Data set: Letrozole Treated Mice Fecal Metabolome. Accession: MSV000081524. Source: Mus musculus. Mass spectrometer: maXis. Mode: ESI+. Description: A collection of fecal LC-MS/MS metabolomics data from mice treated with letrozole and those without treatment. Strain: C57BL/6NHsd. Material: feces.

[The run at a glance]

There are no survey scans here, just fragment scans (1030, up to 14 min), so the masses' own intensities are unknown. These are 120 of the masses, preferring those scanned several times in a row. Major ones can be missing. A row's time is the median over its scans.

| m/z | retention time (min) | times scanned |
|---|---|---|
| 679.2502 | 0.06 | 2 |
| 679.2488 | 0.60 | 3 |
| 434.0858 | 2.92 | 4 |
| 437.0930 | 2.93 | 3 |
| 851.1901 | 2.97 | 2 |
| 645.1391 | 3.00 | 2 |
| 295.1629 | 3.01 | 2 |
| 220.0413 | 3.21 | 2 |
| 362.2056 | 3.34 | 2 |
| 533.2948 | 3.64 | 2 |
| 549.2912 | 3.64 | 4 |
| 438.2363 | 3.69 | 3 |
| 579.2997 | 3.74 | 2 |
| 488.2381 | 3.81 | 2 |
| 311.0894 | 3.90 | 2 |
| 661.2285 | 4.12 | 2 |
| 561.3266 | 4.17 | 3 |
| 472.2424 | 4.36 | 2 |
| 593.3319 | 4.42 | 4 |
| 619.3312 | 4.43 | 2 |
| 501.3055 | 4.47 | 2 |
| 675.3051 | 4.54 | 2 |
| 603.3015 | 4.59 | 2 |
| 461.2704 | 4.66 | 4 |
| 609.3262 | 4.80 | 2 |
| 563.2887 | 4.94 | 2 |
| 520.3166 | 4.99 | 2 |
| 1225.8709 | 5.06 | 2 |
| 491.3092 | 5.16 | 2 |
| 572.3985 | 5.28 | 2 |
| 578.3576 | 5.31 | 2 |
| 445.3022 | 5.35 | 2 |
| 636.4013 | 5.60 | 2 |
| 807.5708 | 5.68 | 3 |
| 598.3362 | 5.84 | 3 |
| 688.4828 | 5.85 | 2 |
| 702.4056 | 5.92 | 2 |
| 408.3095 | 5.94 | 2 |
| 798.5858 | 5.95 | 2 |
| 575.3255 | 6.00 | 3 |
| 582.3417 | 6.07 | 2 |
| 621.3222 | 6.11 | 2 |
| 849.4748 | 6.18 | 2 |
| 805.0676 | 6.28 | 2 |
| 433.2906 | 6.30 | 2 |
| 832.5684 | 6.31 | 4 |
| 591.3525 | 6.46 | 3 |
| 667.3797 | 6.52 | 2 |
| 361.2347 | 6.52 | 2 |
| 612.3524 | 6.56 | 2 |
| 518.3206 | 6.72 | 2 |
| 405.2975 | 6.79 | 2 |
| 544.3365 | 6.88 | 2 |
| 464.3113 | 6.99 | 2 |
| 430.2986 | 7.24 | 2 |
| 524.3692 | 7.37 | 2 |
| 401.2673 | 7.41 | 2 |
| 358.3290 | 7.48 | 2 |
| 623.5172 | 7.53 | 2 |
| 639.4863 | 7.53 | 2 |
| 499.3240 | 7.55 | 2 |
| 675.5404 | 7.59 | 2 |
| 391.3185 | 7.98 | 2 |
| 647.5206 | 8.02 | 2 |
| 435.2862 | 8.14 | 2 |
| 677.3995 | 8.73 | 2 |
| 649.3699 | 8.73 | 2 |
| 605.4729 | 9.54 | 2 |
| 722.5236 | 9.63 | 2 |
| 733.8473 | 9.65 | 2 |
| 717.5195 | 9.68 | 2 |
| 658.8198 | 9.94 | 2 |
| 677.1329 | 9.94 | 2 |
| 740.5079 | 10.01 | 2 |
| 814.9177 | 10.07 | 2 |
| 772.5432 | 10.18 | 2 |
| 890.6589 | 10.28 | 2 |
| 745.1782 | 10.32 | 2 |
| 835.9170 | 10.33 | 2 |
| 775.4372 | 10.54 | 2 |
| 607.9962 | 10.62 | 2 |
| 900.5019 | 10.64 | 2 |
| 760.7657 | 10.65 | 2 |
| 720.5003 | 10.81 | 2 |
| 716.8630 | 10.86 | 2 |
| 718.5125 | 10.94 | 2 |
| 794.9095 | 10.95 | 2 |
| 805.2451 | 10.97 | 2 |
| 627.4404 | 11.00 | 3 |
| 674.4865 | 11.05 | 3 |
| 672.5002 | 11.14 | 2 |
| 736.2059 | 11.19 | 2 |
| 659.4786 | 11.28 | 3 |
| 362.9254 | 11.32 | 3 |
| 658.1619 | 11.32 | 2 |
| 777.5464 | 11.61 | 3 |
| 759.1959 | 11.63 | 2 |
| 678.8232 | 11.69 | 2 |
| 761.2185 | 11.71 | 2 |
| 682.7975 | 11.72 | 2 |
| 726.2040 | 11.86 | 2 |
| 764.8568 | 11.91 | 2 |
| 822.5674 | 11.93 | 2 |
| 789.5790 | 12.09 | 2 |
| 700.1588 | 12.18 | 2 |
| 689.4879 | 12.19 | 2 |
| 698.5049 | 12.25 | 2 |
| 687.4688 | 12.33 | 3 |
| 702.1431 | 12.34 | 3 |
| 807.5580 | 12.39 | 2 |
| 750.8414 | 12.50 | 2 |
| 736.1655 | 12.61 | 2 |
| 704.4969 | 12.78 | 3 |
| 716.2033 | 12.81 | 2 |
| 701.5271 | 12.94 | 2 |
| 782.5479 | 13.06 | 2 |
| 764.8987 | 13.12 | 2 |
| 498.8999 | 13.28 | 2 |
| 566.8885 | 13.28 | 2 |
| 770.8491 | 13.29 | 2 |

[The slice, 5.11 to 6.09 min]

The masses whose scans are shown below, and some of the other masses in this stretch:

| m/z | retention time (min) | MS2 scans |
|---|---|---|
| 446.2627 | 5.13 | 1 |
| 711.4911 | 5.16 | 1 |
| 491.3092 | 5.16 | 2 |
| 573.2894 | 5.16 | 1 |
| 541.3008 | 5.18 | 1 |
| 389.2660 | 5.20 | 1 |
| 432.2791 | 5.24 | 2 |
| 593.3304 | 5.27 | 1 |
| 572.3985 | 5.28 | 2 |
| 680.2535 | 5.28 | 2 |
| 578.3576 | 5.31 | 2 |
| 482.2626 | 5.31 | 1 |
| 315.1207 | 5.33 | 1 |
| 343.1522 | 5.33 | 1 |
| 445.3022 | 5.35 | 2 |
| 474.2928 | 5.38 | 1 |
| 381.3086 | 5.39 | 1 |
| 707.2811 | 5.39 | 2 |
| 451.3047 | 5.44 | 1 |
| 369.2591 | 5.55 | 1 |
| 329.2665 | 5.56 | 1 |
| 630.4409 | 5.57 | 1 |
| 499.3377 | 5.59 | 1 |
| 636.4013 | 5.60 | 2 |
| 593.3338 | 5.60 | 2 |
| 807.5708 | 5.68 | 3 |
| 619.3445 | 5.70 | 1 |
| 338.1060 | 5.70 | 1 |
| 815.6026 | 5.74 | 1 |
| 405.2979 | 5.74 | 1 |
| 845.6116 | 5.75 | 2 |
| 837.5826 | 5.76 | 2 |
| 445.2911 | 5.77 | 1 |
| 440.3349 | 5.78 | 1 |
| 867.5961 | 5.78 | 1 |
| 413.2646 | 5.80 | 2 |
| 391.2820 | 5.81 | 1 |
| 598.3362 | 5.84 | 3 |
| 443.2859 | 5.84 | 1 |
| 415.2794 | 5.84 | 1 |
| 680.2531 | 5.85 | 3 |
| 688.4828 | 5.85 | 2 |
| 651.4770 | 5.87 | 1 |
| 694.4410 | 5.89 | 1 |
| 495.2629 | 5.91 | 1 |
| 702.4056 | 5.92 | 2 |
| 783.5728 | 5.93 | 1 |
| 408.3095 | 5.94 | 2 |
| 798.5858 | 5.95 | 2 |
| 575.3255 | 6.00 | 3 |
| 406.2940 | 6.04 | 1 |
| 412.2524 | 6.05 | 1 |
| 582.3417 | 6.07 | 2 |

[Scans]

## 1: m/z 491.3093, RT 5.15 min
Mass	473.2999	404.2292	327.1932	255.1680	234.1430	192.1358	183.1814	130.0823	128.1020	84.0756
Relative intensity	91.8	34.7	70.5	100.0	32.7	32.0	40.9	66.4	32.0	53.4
Ion C27H43N2O6+, likely [M+H]+ of C27H42N2O6; structure open.
Fragment ions: 192.1358 = C12H18NO+ | 255.1680 = C13H23N2O3+ | 327.1932 = C21H27O3+ (C6H16N2O3 lost) | 404.2292 = C27H32O3+•

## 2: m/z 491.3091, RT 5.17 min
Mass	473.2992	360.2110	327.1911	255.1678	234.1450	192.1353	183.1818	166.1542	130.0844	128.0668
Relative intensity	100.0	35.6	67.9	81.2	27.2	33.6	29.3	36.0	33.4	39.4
Ion C27H43N2O6+, likely [M+H]+ of C27H42N2O6; structure open. This scan alone may not settle the call.
Fragment ions: 130.0844 = C6H12NO2+ | 192.1353 = C12H18NO+ | 234.1450 = C14H20NO2+ | 255.1678 = C13H23N2O3+ | 327.1911 = C21H27O3+ (C6H16N2O3 lost) | 360.2110 = C21H30NO4+ (C6H13NO2 lost)

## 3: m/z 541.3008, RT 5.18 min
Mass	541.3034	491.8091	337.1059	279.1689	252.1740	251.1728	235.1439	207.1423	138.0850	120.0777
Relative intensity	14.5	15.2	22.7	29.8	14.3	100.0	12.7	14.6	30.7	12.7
Ion formula probably C29H41N4O6+. This scan alone may not settle the call.
Fragment ions: 138.0850 = C3H12N3O3+ | 207.1423 = C7H19N4O3+ | 235.1439 = C18H19+ | 251.1728 = C14H23N2O2+ | 279.1689 = C15H23N2O3+

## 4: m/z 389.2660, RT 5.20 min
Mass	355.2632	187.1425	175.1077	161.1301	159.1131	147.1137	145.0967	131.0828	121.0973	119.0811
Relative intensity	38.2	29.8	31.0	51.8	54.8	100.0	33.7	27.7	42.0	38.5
The ion is C24H37O4+. Much of the strong signal is not assigned to this ion.

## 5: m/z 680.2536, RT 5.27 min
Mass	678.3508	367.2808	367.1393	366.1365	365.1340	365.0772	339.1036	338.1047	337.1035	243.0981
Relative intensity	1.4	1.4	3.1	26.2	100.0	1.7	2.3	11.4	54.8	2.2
Ranked ion formulas (unconfirmed): C32H42NO15+ 0.32.

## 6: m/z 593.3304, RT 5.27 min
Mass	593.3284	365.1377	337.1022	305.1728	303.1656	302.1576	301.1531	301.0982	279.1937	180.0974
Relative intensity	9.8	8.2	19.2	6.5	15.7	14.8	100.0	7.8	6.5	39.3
Ion C33H45N4O6+, likely [M+H]+ of C33H44N4O6; structure open. Class: Tetrapyrroles and derivatives.
Fragment ions: 279.1937 = C17H27O3+ | 301.0982 = C24H13+ | 301.1531 = C17H21N2O3+ | 303.1656 = C17H23N2O3+ | 337.1022 = C20H17O5+ | 593.3284 = C33H45N4O6+ precursor
Possible structures for C33H44N4O6 [M+H]+ (probability): Urobilinogen, CCC1=C(C)C(Cc2[nH]c(Cc3[nH]c(CC4NC(=O)C(C)=C4CC)c(C)c3CCC(=O)O)c(CCC(=O)O)c2C)NC1=O: 0.34 | CCC1=C(C)C(Cc2[nH]c(Cc3[nH]c(C=C4NC(O)C(C)C4CC)c(C)c3CCC(=O)O)c(CCC(=O)O)c2C)=NC1=O: 0.05 | CCC1=C(C)C(Cc2[nH]c(Cc3[nH]c(C=C4NC(=O)C(C)C4CC)c(C)c3CCC(O)O)c(CCC(=O)O)c2C)=NC1=O: 0.04 | not listed: 0.57

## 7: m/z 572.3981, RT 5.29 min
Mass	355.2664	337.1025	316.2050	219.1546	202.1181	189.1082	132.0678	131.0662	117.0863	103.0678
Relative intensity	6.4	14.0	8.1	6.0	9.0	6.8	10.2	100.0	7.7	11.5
Ion formula probably C27H58NO11+. The call may need more than this one scan. Much of the strong signal is not assigned to this ion.

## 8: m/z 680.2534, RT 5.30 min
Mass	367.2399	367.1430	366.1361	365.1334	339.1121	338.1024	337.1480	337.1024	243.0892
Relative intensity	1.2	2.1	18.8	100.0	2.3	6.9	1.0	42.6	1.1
Ranked ion formulas (unconfirmed): C32H42NO15+ 0.34.

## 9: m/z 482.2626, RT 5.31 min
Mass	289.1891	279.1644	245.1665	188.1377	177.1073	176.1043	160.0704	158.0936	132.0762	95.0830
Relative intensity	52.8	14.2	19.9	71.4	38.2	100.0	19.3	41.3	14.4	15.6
Not annotated.

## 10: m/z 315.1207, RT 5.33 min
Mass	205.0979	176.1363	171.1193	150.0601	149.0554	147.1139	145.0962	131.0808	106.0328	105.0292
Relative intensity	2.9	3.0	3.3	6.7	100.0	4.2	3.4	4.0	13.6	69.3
Ion formula probably C18H19O5+. This scan alone may not settle the call. Much of the strong signal is not assigned to this ion.

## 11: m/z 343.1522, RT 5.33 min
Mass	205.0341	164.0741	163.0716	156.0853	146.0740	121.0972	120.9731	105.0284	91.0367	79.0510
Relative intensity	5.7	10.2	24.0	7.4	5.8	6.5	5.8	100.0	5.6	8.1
The ion is C20H23O5+. Much of the strong signal is not assigned to this ion.

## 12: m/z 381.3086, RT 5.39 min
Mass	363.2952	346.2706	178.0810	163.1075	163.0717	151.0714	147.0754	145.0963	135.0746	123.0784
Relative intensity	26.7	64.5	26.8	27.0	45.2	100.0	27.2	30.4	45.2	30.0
Ion formula probably C22H41N2O3+. The call may need more than this one scan.

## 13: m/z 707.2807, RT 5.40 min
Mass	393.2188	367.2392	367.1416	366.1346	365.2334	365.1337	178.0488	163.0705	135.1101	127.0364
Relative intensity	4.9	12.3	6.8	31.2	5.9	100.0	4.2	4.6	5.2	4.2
Tentatively Di(propylene glycol) dibenzoate, CC(COCC(C)OC(=O)c1ccccc1)OC(=O)c1ccccc1 or a related isomer (C20H22O5, [2M+Na]+). This ion alone may not settle the call.
Fragment ions: 163.0705 = C8H12NaO2+

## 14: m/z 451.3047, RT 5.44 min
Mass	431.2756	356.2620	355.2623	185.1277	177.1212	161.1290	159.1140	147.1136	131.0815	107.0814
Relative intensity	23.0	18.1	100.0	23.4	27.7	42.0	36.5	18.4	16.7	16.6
The ion is C26H43O6+. This scan alone may not settle the call. Much of the strong signal is not assigned to this ion.

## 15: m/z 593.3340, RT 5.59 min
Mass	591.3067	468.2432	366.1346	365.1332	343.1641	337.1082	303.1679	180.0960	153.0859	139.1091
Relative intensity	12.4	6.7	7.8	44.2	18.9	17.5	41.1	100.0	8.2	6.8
Ion C33H45N4O6+, likely [M+H]+ of C33H44N4O6; structure open. Class: Tetrapyrroles and derivatives.
Fragment ions: 153.0859 = C4H13N2O4+ | 180.0960 = C5H14N3O4+ | 303.1679 = C17H23N2O3+ | 337.1082 = C14H17N4O6+ | 365.1332 = C22H21O5+ | 468.2432 = C26H34N3O5+ (C7H11NO lost)
Possible structures for C33H44N4O6 [M+H]+ (probability): Urobilinogen, CCC1=C(C)C(Cc2[nH]c(Cc3[nH]c(CC4NC(=O)C(C)=C4CC)c(C)c3CCC(=O)O)c(CCC(=O)O)c2C)NC1=O: 0.46 | CCC1=C(C)C(Cc2[nH]c(Cc3[nH]c(CC4NC(=O)C(CC)=C4C)c(C)c3CCC(=O)O)c(CCC(=O)O)c2C)NC1=O: 0.03 | not listed: 0.51

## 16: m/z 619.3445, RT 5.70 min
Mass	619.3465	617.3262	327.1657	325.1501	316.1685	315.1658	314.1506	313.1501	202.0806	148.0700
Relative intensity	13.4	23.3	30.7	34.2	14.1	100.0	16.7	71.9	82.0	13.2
Tentatively Stercobilinogen, CCC1C(=O)NC(Cc2[nH]c(Cc3[nH]c(CC4NC(=O)C(C)C4CC)c(C)c3CCC(=O)O)c(CCC(=O)O)c2C)C1C (C33H48N4O6, [M+Na]+).
Fragment ions: 148.0700 = C4H10N3O3+ | 619.3465 = C33H48N4NaO6+ precursor
Possible structures for C33H48N4O6 [M+Na]+ (probability): Stercobilinogen, CCC1C(=O)NC(Cc2[nH]c(Cc3[nH]c(CC4NC(=O)C(C)C4CC)c(C)c3CCC(=O)O)c(CCC(=O)O)c2C)C1C: 0.68 | not listed: 0.32

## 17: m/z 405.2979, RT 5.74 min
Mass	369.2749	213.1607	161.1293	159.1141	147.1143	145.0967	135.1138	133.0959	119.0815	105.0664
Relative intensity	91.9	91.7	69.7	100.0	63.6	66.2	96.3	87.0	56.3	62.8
The ion is C25H41O4+. This scan alone may not settle the call. Much of the strong signal is not assigned to this ion.

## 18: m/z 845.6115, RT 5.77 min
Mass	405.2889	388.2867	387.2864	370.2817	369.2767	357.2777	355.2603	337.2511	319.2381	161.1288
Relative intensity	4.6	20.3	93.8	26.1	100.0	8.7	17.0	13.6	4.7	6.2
The ion is C50H85O10+. Class: Steroids and steroid derivatives.
Fragment ions: 319.2381 = C24H31+ | 337.2511 = C24H33O+ | 355.2603 = C24H35O2+ | 369.2767 = C25H37O2+ | 387.2864 = C25H39O3+

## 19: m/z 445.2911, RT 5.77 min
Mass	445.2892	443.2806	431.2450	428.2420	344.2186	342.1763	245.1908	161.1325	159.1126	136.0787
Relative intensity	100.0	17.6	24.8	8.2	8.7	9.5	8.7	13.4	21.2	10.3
Ion formula probably C25H42NaO5+. This ion alone may not settle the call.

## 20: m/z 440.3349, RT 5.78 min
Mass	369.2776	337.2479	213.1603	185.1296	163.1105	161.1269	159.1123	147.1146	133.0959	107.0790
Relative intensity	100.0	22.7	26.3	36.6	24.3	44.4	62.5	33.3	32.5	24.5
Ion C25H46NO5+, likely [M+NH4]+ of C25H42O5; structure open.

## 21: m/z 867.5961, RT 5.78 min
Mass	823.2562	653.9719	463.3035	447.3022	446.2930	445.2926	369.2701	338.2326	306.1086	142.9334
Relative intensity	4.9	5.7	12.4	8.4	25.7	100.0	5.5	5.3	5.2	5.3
Elutes with scan 20, and the two masses fit one molecule, C25H42O5, as [M+NH4]+ there and [2M+Na]+ here. So this ion is probably C50H84NaO10+.
Fragment ions: 369.2701 = C23H38NaO2+ | 445.2926 = C27H41O5+ | 463.3035 = C27H43O6+

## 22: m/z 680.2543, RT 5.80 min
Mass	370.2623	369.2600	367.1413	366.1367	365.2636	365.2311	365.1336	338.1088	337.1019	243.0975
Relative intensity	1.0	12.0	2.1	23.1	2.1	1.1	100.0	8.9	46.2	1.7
Ranked ion formulas (unconfirmed): C32H42NO15+ 0.28.

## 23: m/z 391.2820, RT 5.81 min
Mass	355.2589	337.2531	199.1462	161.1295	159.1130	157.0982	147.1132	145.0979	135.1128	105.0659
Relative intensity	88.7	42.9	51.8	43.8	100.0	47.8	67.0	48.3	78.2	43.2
The ion is C24H39O4+. This scan alone may not settle the call. Much of the strong signal is not assigned to this ion.

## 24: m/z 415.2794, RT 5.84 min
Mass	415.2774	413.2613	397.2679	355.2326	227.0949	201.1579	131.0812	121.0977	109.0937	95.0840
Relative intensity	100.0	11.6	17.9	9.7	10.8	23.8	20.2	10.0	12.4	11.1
Ion formula probably C24H40NaO4+. This scan alone may not settle the call.

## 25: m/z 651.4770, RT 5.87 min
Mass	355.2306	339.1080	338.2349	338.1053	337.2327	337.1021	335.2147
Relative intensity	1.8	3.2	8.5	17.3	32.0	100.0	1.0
The ion is C36H68NaO8+.

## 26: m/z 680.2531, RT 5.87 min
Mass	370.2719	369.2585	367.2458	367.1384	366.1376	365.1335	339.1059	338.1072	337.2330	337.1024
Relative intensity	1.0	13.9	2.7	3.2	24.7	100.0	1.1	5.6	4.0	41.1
Ranked ion formulas (unconfirmed): C32H42NO15+ 0.32.

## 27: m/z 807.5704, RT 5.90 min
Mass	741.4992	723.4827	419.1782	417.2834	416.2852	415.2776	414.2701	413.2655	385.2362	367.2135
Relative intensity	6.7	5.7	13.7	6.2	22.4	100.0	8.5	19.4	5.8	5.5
The ion is C48H80NaO8+. Class: Steroids and steroid derivatives.
Fragment ions: 413.2655 = C26H37O4+

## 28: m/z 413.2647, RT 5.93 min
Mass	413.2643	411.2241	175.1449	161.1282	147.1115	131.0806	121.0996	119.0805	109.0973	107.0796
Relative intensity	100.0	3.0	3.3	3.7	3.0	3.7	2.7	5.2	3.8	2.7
Ion formula probably C24H38NaO4+.

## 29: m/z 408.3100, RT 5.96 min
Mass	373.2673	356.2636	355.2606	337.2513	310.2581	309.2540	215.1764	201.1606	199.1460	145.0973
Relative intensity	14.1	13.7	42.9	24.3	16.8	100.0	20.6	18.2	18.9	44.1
Tentatively 12-Ketolithocholic acid, CC(CCC(=O)O)C1CCC2C3CCC4CC(O)CCC4(C)C3CC(=O)C12C or a related isomer (C24H38O4, [M+NH4]+). This scan alone may not settle the call.
Fragment ions: 199.1460 = C15H19+ | 201.1606 = C15H21+ | 215.1764 = C16H23+ (C8H19NO4 lost) | 309.2540 = C23H33+ | 355.2606 = C24H35O2+ (2 H2O + NH3 lost) | 373.2673 = C24H37O3+ (H2O + NH3 lost)
Possible structures for C24H38O4 [M+NH4]+ (probability): 12-Ketolithocholic acid, CC(CCC(=O)O)C1CCC2C3CCC4CC(O)CCC4(C)C3CC(=O)C12C: 0.09 | 3a,7k-chenodeoxy-cholic-acid, CC(CCC(=O)O)C1CCC2C3C(=O)CC4CC(O)CCC4(C)C3CCC12C: 0.07 | 7beta-Hydroxy-12-oxo-5beta-cholan-24-oic Acid, CC(CCC(=O)O)C1CCC2C3C(O)CC4CCCCC4(C)C3CC(=O)C12C: 0.05 | not listed: 0.79

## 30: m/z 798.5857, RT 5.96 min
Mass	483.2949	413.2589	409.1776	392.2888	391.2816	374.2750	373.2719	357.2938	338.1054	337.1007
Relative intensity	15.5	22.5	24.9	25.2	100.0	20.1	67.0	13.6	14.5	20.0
Ion formula probably C48H80NO8+. This ion alone may not settle the call.
Fragment ions: 357.2938 = C21H41O4+ | 391.2816 = C24H39O4+ | 392.2888 = C27H38NO+ | 483.2949 = C29H41NO5+•

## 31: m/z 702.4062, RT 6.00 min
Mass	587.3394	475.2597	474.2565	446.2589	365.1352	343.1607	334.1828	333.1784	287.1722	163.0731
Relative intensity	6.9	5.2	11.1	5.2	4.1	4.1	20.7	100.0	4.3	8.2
Unassigned.

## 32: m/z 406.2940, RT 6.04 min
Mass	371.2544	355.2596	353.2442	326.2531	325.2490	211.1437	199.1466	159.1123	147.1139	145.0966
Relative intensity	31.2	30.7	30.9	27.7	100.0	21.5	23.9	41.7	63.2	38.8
Ion C24H40NO4+, likely [M+NH4]+ of C24H36O4; structure open. Much of the strong signal is not assigned to this ion.

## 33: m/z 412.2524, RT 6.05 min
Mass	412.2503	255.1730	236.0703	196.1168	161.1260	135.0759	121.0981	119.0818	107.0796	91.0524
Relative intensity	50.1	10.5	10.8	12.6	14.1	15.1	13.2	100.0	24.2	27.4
Small ions: 107.0796 C3H11N2O2+.

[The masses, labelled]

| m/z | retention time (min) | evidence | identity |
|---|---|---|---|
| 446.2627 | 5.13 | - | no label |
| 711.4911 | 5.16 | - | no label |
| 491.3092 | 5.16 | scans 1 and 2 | probably C27H42N2O6 [M+H]+ |
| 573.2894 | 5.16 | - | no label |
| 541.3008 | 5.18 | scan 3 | tentatively C29H41N4O6+ |
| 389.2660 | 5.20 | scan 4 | probably C24H37O4+ (the spectrum may be mixed) |
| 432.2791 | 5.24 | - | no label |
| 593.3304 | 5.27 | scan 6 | probably C33H44N4O6 [M+H]+ |
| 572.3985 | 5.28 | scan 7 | tentatively C27H58NO11+ (the spectrum may be mixed) |
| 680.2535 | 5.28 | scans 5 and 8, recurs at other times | no label (perhaps background, or a peak's tail) |
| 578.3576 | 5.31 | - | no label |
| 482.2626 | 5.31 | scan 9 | no label |
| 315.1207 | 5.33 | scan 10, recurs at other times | tentatively C18H19O5+ (the spectrum may be mixed) (perhaps background, or a peak's tail) |
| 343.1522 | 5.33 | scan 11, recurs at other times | probably C20H23O5+ (the spectrum may be mixed) (perhaps background, or a peak's tail) |
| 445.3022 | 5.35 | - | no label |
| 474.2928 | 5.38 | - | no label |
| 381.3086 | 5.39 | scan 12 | tentatively C22H41N2O3+ |
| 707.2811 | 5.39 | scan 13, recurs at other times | tentatively Di(propylene glycol) dibenzoate or an isomer, C20H22O5 [2M+Na]+, usually a lab contaminant (perhaps background, or a peak's tail) |
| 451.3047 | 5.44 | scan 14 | probably C26H43O6+ (the spectrum may be mixed) |
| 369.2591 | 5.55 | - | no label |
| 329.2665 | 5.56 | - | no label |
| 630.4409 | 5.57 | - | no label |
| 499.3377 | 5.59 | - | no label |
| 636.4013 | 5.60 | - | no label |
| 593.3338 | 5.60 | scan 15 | probably C33H44N4O6 [M+H]+ |
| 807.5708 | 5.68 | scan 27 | C48H80NaO8+ |
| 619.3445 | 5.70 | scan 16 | tentatively Stercobilinogen, C33H48N4O6 [M+Na]+ |
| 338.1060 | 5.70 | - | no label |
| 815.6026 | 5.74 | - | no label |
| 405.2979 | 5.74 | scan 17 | probably C25H41O4+ (the spectrum may be mixed) |
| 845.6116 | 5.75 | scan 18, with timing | probably [2M+H]+ of the molecule that gives 440.3349 (C25H42O5) |
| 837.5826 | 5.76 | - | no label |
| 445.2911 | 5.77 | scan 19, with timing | probably [M+Na]+ of the molecule that gives 440.3349 (C25H42O5) |
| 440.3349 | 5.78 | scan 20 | probably C25H42O5 [M+NH4]+ |
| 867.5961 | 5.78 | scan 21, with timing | probably [2M+Na]+ of the molecule that gives 440.3349 (C25H42O5) |
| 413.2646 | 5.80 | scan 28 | tentatively C24H38NaO4+ |
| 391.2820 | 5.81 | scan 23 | probably C24H39O4+ (the spectrum may be mixed) |
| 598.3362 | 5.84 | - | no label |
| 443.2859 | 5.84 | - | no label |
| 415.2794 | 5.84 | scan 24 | tentatively C24H40NaO4+ |
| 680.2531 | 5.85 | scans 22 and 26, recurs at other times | no label (perhaps background, or a peak's tail) |
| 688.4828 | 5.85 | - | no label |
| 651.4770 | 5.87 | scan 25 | probably C36H68NaO8+ |
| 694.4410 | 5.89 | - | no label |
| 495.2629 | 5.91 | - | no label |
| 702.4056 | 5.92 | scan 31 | no label |
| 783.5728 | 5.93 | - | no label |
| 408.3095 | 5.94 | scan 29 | tentatively 12-Ketolithocholic acid or an isomer, C24H38O4 [M+NH4]+ |
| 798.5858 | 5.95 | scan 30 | tentatively C48H80NO8+ |
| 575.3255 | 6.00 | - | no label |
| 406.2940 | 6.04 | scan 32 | probably C24H36O4 [M+NH4]+ (the spectrum may be mixed) |
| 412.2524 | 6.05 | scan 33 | no label |
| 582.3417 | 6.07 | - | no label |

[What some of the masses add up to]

- At 5.78 min, 4 masses probably come from one molecule, C25H42O5: 440.3349 [M+NH4]+, 445.2911 [M+Na]+, 845.6116 [2M+H]+ and 867.5961 [2M+Na]+.